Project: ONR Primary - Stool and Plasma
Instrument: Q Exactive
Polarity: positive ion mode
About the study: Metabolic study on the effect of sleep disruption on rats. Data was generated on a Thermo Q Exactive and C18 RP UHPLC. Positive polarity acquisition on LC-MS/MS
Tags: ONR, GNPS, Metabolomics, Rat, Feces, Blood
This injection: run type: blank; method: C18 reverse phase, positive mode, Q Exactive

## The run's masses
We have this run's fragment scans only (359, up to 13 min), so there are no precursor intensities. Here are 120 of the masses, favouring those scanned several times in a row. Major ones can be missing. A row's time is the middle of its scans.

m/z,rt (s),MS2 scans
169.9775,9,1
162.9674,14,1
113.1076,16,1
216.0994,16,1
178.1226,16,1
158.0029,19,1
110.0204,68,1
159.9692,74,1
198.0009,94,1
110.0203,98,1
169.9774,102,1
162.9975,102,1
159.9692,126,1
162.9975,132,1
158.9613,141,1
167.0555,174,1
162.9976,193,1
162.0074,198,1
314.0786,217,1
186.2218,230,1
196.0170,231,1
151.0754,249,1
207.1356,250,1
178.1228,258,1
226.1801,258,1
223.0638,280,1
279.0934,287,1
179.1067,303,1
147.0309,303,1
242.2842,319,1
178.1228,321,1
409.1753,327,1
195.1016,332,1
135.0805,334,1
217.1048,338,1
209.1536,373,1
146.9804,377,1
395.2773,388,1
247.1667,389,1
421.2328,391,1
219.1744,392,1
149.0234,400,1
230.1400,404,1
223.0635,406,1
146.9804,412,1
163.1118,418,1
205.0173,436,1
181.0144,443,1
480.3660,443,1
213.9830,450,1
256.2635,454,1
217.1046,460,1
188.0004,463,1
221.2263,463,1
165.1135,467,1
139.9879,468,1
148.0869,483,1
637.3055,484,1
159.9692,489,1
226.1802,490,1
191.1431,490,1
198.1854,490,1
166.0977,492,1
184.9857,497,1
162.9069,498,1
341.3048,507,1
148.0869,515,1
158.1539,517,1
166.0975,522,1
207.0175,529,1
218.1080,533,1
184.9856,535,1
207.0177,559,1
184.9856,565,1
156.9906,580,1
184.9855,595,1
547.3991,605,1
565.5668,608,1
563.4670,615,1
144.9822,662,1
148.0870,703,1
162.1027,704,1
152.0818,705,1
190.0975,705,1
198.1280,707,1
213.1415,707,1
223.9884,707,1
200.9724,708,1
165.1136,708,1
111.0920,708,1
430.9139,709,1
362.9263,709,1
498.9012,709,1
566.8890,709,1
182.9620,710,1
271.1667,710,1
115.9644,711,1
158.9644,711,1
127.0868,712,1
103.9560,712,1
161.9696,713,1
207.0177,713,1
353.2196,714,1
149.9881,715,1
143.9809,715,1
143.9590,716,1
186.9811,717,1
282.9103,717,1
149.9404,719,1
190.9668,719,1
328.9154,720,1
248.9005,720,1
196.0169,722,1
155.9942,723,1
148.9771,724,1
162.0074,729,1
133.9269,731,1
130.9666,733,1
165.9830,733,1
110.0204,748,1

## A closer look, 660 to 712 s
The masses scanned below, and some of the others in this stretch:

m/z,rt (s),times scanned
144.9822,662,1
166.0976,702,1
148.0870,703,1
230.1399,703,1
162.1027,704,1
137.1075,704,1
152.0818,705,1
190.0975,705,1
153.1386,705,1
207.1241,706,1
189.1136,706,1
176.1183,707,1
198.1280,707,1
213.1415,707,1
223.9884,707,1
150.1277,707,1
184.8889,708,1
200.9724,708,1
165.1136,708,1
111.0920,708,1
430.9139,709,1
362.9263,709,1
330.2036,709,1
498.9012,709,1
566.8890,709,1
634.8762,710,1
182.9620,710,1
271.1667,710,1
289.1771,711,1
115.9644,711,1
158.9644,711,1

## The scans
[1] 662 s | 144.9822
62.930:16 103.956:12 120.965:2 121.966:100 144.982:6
Reads as inorganic or metal-containing ion. Estimated probability 0.80.

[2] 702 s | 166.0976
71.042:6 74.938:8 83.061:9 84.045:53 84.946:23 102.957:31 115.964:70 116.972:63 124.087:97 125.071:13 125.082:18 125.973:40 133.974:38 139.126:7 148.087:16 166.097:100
The ion is C8H12N3O+. This scan alone may not settle the call.

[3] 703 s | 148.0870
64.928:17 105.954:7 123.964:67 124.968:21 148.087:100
Tentative composition C8H10N3+. This scan alone may not settle the call.

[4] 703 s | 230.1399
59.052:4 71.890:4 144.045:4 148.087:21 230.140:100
Tentative composition C12H16N5+. Estimated probability 0.58.
Peaks:
- m/z 148.087 C8H10N3+ (C4H6N2 lost)
- m/z 230.140 C12H16N5+ (precursor)

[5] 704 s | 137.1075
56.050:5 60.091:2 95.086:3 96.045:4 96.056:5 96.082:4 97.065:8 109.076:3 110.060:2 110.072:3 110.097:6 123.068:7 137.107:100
The ion is C8H13N2+. This scan alone may not settle the call.

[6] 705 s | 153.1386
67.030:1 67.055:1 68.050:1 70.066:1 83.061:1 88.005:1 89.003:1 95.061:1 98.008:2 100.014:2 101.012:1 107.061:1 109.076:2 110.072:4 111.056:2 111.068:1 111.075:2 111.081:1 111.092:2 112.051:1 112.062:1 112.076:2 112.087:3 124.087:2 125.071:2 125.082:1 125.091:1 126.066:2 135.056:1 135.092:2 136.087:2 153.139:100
The ion is C9H17N2+. This scan alone may not settle the call.

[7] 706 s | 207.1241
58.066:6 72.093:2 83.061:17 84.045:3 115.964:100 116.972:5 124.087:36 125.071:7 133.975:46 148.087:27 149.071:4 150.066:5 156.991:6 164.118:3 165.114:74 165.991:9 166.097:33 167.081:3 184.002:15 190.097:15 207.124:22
The ion is C10H15N4O+. Estimated probability 0.95.
Peaks:
- m/z 58.066 C3H8N+
- m/z 83.061 C4H7N2+
- m/z 124.087 C6H10N3+ (C4H5NO lost)
- m/z 125.071 C6H9N2O+ (C4H6N2 lost)
- m/z 148.087 C8H10N3+ (C2H5NO lost)
- m/z 149.071 C8H9N2O+ (C2H6N2 lost)
- m/z 150.066 C7H8N3O+ (C3H7N lost)
- m/z 165.114 C8H13N4+ (C2H2O lost)
- m/z 166.097 C8H12N3O+ (C2H3N lost)
- m/z 190.097 C10H12N3O+ (NH3 lost)
- m/z 207.124 C10H15N4O+ (precursor)

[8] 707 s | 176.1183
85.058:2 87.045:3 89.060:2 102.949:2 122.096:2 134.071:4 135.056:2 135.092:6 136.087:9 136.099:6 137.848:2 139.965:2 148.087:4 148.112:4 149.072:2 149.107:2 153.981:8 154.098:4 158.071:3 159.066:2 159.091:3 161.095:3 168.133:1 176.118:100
Tentative composition C10H14N3+. Estimated probability 0.59.
Peaks:
- m/z 122.096 C8H12N+ (C2H2N2 lost)
- m/z 134.071 C7H8N3+ (C3H6 lost)
- m/z 135.092 C8H11N2+ (C2H3N lost)
- m/z 136.087 C7H10N3+ (C3H4 lost)
- m/z 136.099 C8H12N2+•
- m/z 148.087 C8H10N3+ (C2H4 lost)
- m/z 149.107 C9H13N2+ (HCN lost)
- m/z 159.091 C10H11N2+ (NH3 lost)
- m/z 161.095 C9H11N3+•
- m/z 176.118 C10H14N3+ (precursor)

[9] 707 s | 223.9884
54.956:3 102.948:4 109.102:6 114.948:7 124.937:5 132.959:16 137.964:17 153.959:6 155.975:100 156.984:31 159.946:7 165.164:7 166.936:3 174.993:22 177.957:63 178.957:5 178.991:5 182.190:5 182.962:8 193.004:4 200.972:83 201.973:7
Reads as inorganic or metal-containing ion. Estimated probability 0.80.

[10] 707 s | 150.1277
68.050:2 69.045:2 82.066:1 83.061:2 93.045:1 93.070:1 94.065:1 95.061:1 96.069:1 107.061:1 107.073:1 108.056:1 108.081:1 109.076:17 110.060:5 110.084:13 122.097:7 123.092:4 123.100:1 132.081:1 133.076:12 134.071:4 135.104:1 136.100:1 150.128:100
The ion is C10H16N+.

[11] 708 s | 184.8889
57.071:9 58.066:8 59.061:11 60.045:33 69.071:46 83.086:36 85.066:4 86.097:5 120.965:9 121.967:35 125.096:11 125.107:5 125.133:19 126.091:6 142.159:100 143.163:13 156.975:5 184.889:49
No confident formula. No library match.

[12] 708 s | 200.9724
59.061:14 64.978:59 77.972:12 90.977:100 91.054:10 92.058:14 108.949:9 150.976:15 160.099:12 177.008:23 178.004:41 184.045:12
Reads as inorganic or metal-containing ion. This scan alone may not settle the call. Estimated probability 0.78.

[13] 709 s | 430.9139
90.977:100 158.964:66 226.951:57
Reads as salt cluster ion. Estimated probability 0.84.

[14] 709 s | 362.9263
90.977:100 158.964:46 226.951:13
Reads as salt cluster ion. Estimated probability 0.94.

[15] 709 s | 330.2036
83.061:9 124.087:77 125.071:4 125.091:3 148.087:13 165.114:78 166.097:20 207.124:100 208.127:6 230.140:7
Tentative composition C16H24N7O+. Another ion of the same compound would help confirm this. Estimated probability 0.73.
Peaks:
- m/z 83.061 C4H7N2+
- m/z 124.087 C6H10N3+
- m/z 125.071 C6H9N2O+
- m/z 148.087 C8H10N3+
- m/z 165.114 C8H13N4+
- m/z 166.097 C8H12N3O+
- m/z 207.124 C10H15N4O+
- m/z 230.140 C12H16N5+

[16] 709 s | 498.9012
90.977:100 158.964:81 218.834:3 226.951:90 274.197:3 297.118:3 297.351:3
Reads as salt cluster ion. Estimated probability 0.96.

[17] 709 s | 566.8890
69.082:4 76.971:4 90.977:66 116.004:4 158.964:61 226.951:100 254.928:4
Reads as salt cluster ion. Estimated probability 0.80.

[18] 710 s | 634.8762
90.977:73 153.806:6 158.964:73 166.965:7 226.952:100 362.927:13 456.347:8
Reads as salt cluster ion. Estimated probability 0.80.

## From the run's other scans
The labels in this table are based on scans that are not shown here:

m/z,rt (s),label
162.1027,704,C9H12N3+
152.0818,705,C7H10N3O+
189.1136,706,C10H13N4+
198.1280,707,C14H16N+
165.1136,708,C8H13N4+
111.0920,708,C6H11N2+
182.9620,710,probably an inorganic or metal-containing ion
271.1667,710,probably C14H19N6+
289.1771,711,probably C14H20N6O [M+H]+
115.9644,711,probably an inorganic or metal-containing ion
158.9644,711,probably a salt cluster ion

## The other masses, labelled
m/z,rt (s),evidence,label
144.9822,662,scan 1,probably an inorganic or metal-containing ion
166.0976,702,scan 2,probably C8H12N3O+
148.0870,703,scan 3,tentatively C8H10N3+
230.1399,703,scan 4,tentatively C12H16N5+
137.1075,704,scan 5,probably C8H13N2+
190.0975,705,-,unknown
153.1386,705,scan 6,probably C9H17N2+
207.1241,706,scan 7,C10H15N4O+
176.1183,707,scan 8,tentatively C10H14N3+
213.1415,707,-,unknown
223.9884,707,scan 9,probably an inorganic or metal-containing ion
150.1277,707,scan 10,probably C10H16N+
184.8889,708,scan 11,unknown
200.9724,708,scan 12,probably an inorganic or metal-containing ion
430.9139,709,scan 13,probably a salt cluster ion
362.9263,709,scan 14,probably a salt cluster ion
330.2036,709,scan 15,tentatively C16H24N7O+
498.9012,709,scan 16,probably a salt cluster ion
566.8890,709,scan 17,probably a salt cluster ion
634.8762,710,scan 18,probably a salt cluster ion